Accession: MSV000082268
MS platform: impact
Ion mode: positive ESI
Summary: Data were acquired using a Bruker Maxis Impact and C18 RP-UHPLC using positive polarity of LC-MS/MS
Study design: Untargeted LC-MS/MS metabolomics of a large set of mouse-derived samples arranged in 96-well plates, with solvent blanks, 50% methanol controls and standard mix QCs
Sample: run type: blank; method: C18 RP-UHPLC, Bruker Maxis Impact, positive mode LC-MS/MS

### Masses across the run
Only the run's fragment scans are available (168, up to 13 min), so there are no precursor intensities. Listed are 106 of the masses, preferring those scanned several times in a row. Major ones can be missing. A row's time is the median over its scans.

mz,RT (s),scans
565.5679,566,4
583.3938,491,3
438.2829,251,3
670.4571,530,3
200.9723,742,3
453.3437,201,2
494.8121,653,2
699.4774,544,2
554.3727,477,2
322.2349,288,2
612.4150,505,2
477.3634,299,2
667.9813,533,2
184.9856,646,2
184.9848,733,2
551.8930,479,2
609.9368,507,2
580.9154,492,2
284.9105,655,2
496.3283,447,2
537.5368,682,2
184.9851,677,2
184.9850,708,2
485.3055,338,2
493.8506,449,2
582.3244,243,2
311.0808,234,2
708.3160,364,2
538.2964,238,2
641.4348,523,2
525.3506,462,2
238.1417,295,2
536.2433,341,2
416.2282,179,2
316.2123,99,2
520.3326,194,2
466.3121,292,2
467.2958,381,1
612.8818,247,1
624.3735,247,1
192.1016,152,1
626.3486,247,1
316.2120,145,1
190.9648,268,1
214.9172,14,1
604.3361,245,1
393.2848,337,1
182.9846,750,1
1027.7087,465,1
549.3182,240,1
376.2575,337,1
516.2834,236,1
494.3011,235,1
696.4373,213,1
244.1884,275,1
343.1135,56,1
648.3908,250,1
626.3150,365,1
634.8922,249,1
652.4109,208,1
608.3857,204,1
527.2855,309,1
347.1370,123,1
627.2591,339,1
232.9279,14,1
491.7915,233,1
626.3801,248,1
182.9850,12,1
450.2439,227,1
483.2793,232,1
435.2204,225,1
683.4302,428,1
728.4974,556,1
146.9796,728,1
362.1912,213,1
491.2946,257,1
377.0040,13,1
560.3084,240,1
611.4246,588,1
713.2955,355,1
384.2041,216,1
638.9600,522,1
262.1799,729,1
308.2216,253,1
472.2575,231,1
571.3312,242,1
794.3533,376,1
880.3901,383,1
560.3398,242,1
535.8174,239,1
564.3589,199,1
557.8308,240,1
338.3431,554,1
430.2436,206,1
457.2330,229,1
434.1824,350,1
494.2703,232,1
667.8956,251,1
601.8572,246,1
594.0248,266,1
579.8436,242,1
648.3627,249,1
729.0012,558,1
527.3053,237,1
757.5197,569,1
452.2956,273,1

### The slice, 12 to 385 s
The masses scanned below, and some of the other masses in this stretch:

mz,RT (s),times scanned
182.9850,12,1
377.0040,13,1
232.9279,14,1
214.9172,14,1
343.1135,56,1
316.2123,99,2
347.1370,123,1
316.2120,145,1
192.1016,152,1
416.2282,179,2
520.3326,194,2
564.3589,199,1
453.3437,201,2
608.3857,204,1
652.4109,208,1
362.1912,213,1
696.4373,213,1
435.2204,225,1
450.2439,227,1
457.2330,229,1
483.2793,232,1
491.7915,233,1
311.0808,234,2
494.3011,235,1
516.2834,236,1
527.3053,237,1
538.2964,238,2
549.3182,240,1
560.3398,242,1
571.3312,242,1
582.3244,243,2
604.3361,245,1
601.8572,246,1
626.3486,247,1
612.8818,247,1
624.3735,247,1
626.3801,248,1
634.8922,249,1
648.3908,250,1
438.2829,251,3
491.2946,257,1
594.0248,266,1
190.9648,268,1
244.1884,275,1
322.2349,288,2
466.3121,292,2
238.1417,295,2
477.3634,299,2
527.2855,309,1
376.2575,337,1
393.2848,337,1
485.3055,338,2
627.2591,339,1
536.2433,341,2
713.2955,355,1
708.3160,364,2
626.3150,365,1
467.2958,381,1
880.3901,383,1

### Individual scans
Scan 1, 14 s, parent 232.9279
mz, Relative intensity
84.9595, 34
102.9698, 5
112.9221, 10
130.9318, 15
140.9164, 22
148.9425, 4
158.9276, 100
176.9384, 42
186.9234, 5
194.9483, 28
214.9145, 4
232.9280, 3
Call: Reads as inorganic or metal-containing ion.

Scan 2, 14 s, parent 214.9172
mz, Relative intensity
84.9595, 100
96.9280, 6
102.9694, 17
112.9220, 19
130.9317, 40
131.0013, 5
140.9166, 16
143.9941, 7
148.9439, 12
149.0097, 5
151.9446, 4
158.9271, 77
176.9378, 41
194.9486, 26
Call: Reads as inorganic or metal-containing ion.

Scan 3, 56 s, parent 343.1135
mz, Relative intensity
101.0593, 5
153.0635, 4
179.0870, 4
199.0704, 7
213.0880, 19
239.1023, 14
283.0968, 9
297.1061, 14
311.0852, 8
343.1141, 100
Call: Best formula C14H18N2O8 as [M+H]+; not identified further.
Peak assignments: 101.0593: C5H9O2+; 199.0704: C8H11N2O4+; 213.0880: C9H13N2O4+; 239.1023: C11H15N2O4+; 297.1061: C13H17N2O6+ (CH2O2 lost); 311.0852: C13H15N2O7+ (CH4O lost); 343.1141: precursor

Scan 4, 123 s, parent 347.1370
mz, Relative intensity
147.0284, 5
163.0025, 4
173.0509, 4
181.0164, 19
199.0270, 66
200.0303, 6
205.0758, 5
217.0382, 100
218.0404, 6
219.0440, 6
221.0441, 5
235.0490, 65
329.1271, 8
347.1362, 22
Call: Reads as metal adduct ion.

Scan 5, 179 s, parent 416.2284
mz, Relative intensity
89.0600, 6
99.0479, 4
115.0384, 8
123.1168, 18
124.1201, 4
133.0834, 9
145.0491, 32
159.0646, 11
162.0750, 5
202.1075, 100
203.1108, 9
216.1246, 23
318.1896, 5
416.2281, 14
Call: C20H34NO8+; most likely C20H33NO8 as [M+H]+. No structure assigned.
Peak assignments: 89.0600: C4H9O2+; 115.0384: C5H7O3+; 123.1168: C9H15+; 145.0491: C6H9O4+; 159.0646: C7H11O4+; 162.0750: C6H12NO4+; 202.1075: C9H16NO4+; 318.1896: C15H28NO6+ (C5H6O2 lost); 416.2281: precursor

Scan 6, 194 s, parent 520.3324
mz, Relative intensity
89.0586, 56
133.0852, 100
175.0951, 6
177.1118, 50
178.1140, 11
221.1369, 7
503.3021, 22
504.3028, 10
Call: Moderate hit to undecaethylene glycol, C(COCCOCCOCCOCCOCCOCCO)OCCOCCOCCOCCO; C22H46O12 as [M+NH4]+. The formula is firmer than the structure. Belongs to Organic oxygen compounds / Organooxygen compounds.
Peak assignments: 89.0586: C4H9O2+; 133.0852: C6H13O3+; 175.0951: C8H15O4+; 177.1118: C8H17O4+; 221.1369: C10H21O5+; 503.3021: C22H47O12+ (NH3 lost)

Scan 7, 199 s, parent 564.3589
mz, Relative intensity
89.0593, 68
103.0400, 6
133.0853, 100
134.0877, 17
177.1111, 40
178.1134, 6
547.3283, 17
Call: [M+NH4]+ of C24H50O13. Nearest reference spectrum dodecaethylene glycol, OCCOCCOCCOCCOCCOCCOCCOCCOCCOCCOCCOCCO; the fit is partial, so an isomer is as likely. Compound class: Organic oxygen compounds > Organooxygen compounds.
Peak assignments: 89.0593: C4H9O2+; 133.0853: C6H13O3+; 177.1111: C8H17O4+; 547.3283: C24H51O13+ (NH3 lost)

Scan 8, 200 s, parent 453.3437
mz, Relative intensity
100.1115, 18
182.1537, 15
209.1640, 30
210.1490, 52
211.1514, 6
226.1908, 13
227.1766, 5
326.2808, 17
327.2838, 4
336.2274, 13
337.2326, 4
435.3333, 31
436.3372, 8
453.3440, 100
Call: The ion is C24H45N4O4+. Class: Lactams.
Peak assignments: 100.1115: C6H14N+; 182.1537: C11H20NO+; 209.1640: C12H21N2O+; 210.1490: C12H20NO2+; 226.1908: C12H24N3O+; 227.1766: C12H23N2O2+; 326.2808: C18H36N3O2+; 336.2274: C18H30N3O3+; 435.3333: C24H43N4O3+ (H2O lost); 453.3440: precursor

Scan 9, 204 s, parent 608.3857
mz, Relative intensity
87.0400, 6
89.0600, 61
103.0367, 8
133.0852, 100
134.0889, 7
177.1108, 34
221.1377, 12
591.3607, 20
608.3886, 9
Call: Formula C26H54O14, ion [M+NH4]+. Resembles HO-PEG13-OH (OCCOCCOCCOCCOCCOCCOCCOCCOCCOCCOCCOCCOCCO) but not peak for peak; possibly an isomer.
Peak assignments: 89.0600: C4H9O2+; 133.0852: C6H13O3+; 177.1108: C8H17O4+; 221.1377: C10H21O5+; 608.3886: precursor

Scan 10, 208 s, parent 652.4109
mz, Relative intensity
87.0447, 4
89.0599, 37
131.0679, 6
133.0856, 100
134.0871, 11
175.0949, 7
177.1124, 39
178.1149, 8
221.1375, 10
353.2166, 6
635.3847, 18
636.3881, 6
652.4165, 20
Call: C28H58O15, [M+NH4]+: HO-PEG14-OH or an isomer (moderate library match). OCCOCCOCCOCCOCCOCCOCCOCCOCCOCCOCCOCCOCCOCCO.
Peak assignments: 87.0447: C4H7O2+; 89.0599: C4H9O2+; 133.0856: C6H13O3+; 175.0949: C8H15O4+; 177.1124: C8H17O4+; 221.1375: C10H21O5+; 353.2166: C16H33O8+; 652.4165: precursor

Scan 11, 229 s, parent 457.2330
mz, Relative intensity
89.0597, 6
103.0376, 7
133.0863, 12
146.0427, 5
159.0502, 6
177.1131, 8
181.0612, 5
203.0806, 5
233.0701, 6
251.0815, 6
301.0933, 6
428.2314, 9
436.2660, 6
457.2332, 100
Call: Low-mass fragments fit 133.0863 C6H13O3+, 103.0376 C4H7O3+, 89.0597 C4H9O2+.

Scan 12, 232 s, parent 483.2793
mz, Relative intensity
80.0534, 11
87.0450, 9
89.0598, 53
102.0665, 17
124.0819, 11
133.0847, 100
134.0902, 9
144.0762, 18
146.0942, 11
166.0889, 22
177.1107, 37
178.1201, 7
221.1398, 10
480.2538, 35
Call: Low-mass fragments fit 89.0598 C4H9O2+, 87.0450 C4H7O2+.

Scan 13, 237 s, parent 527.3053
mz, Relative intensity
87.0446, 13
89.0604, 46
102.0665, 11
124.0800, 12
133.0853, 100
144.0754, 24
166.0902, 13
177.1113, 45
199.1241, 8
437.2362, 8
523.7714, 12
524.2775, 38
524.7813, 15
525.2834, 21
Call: Low-mass fragments fit 144.0754 C5H10N3O2+, 89.0604 C4H9O2+, 87.0446 C4H7O2+.

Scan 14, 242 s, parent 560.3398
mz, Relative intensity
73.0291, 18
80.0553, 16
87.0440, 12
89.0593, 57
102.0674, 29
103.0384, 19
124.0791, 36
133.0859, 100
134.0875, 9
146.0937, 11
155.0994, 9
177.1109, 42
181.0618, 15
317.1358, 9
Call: Low-mass fragments fit 103.0384 C4H7O3+, 89.0593 C4H9O2+, 87.0440 C4H7O2+, 73.0291 C3H5O2+.

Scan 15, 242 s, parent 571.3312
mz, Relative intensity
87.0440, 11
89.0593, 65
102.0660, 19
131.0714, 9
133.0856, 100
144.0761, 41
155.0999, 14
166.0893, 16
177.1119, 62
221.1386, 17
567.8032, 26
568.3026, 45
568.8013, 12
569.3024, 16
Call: Low-mass fragments fit 89.0593 C4H9O2+, 87.0440 C4H7O2+.

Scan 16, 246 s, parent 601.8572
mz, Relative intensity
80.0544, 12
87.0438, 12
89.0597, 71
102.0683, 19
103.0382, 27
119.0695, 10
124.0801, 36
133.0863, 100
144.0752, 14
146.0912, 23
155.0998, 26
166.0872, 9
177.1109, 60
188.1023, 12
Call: Low-mass fragments fit 166.0872 C9H12NO2+, 146.0912 C5H12N3O2+, 144.0752 C5H10N3O2+, 133.0863 C6H13O3+, 119.0695 C5H11O3+, 103.0382 C4H7O3+, 89.0597 C4H9O2+, 87.0438 C4H7O2+.

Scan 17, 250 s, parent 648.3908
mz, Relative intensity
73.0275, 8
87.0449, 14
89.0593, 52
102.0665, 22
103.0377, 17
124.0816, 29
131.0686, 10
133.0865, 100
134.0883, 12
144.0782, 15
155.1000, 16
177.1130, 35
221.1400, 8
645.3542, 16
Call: Low-mass fragments fit 103.0377 C4H7O3+, 89.0593 C4H9O2+, 87.0449 C4H7O2+, 73.0275 C3H5O2+.

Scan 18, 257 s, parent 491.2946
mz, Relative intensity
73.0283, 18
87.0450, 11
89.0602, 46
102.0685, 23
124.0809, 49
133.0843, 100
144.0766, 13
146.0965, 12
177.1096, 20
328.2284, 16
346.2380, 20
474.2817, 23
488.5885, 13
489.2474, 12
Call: Low-mass fragments fit 146.0965 C10H12N+, 89.0602 C4H9O2+, 87.0450 C4H7O2+, 73.0283 C3H5O2+.

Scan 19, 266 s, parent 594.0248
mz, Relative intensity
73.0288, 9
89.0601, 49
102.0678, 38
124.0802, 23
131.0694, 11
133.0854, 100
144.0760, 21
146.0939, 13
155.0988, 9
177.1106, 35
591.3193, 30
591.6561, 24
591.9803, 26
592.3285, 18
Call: Low-mass fragments fit 89.0601 C4H9O2+, 73.0288 C3H5O2+.

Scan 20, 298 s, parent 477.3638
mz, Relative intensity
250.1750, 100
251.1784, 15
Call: Formula candidates: C23H49N4O6+, score 0.14.

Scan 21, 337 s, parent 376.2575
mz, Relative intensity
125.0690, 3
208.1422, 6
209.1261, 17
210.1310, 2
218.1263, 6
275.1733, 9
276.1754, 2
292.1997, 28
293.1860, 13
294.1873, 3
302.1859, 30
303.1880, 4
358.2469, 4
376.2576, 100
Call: Likely CC(C)(C)C(=O)Nc1cc(NC(=O)C(C)(C)C)cc(NC(=O)C(C)(C)C)c1 (C21H33N3O3, [M+H]+). Class: Benzene and substituted derivatives.
Peak assignments: 275.1733: C16H23N2O2+; 292.1997: C16H26N3O2+ (C5H8O lost); 293.1860: C16H25N2O3+ (C5H9N lost); 302.1859: C17H24N3O2+ (C4H10O lost); 358.2469: C21H32N3O2+ (H2O lost); 376.2576: precursor
Structure candidates for C21H33N3O3 [M+H]+, most likely first: CC(C)(C)C(=O)Nc1cc(NC(=O)C(C)(C)C)cc(NC(=O)C(C)(C)C)c1 0.71; none of these 0.29

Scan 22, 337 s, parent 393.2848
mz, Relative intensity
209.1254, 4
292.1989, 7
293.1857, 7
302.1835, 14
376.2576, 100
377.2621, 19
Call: Appears at about the same time as scan 21, and together they fit one molecule, C21H33N3O3, as [M+H]+ there and [M+NH4]+ here. Tentatively CC(C)(C)C(=O)Nc1cc(NC(=O)C(C)(C)C)cc(NC(=O)C(C)(C)C)c1 (C21H33N3O3, [M+NH4]+). Class: Benzene and substituted derivatives.
Peak assignments: 293.1857: C16H25N2O3+; 376.2576: C21H34N3O3+ (NH3 lost)
Structure candidates for C21H33N3O3 [M+NH4]+, most likely first: CC(C)(C)C(=O)Nc1cc(NC(=O)C(C)(C)C)cc(NC(=O)C(C)(C)C)c1 0.67; N-[3,5-bis(2-methylbutanoylamino)phenyl]-2-methylbutanamide, CCC(C)C(=O)Nc1cc(NC(=O)C(C)CC)cc(NC(=O)C(C)CC)c1 0.05; none of these 0.28

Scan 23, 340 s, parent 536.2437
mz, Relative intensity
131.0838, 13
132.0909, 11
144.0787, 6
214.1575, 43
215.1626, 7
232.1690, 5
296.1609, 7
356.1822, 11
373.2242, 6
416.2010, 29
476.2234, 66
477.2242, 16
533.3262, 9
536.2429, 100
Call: Mass differences fit C2H4O2 to 476.2234, C6H12O6 to 356.1822.

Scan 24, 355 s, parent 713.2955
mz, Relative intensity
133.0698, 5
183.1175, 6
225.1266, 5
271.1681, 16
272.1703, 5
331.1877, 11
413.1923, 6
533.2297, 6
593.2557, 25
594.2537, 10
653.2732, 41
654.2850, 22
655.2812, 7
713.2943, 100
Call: Tentative composition C32H50NaO16+.
Peak assignments: 183.1175: C14H15+; 225.1266: C16H17O+; 413.1923: C22H30NaO6+; 594.2537: C26H42O15+•; 653.2732: C30H46NaO14+ (C2H4O2 lost); 713.2943: precursor

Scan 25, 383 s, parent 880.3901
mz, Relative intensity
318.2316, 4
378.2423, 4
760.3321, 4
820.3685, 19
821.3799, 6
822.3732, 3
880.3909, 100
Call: Tentative composition C54H55N3NaO7+.
Peak assignments: 820.3685: C52H51N3NaO5+ (C2H4O2 lost); 880.3909: precursor
Structure candidates for C54H55N3O7 [M+Na]+, most likely first: CC(=O)OC1C=CC2CCCC23CCC24CCCC2C=C2C=CC(c5ccc(CCc6c(O)c(O)c7c(O)cccc7c6C=Cc6ccc(O)c(O)c6)cc5)NC2C4(c2c[nH]cn2)C13 (in silico) 0.11; none of these 0.89

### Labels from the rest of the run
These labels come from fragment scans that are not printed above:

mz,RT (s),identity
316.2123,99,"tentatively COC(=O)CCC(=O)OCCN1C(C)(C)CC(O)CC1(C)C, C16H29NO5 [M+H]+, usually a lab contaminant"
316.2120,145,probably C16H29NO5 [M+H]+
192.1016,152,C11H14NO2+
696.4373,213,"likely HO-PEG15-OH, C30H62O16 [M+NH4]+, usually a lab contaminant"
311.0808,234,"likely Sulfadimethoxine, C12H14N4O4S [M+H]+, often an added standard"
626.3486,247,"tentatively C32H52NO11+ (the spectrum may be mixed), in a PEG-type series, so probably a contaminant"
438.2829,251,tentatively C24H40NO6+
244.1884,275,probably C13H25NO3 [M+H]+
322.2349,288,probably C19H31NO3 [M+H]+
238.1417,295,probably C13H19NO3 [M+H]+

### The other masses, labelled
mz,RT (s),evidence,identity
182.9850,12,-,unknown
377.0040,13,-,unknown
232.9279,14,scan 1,probably an inorganic or metal-containing ion
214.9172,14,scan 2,probably an inorganic or metal-containing ion
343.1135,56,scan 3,probably C14H18N2O8 [M+H]+
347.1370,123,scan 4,probably a metal adduct ion
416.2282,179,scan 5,probably C20H33NO8 [M+H]+
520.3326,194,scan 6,"tentatively undecaethylene glycol or an isomer, C22H46O12 [M+NH4]+, usually a lab contaminant"
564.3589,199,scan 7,"tentatively dodecaethylene glycol or an isomer, C24H50O13 [M+NH4]+, usually a lab contaminant"
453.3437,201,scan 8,C24H45N4O4+
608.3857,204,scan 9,"tentatively HO-PEG13-OH or an isomer, C26H54O14 [M+NH4]+, usually a lab contaminant"
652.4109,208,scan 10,"tentatively HO-PEG14-OH or an isomer, C28H58O15 [M+NH4]+, usually a lab contaminant"
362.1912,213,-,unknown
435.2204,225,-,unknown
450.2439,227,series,"probably an ethoxylated polymer, in a series with steps of C2H4O"
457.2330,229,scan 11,unknown
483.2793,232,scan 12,unknown
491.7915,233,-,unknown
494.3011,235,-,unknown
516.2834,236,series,"probably an ethoxylated polymer, in a series with steps of C2H4O"
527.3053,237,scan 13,unknown
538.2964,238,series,"probably an ethoxylated polymer, in a series with steps of C2H4O"
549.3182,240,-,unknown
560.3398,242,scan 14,unknown
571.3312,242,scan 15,unknown
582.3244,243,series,"probably an ethoxylated polymer, in a series with steps of C2H4O"
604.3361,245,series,"probably an ethoxylated polymer, in a series with steps of C2H4O"
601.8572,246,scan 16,unknown
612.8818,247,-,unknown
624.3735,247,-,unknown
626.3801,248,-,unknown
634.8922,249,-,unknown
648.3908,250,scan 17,unknown
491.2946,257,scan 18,unknown
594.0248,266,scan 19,unknown
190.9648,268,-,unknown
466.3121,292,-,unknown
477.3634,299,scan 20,unknown
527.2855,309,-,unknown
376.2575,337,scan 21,"likely CC(C)(C)C(=O)Nc1cc(NC(=O)C(C)(C)C)cc(NC(=O)C(C)(C)C)c1, C21H33N3O3 [M+H]+, usually a lab contaminant"
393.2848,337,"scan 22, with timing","probably [M+NH4]+ of the molecule that gives 376.2575 (C21H33N3O3), usually a lab contaminant"
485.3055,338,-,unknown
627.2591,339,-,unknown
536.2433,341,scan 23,unknown
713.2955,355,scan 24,tentatively C32H50NaO16+
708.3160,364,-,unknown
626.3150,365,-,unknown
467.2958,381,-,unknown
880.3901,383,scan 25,tentatively C54H55N3NaO7+

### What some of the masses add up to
- At 337 s, 2 masses probably come from one molecule, likely CC(C)(C)C(=O)Nc1cc(NC(=O)C(C)(C)C)cc(NC(=O)C(C)(C)C)c1 (C21H33N3O3), usually a lab contaminant: 376.2575 [M+H]+ and 393.2848 [M+NH4]+.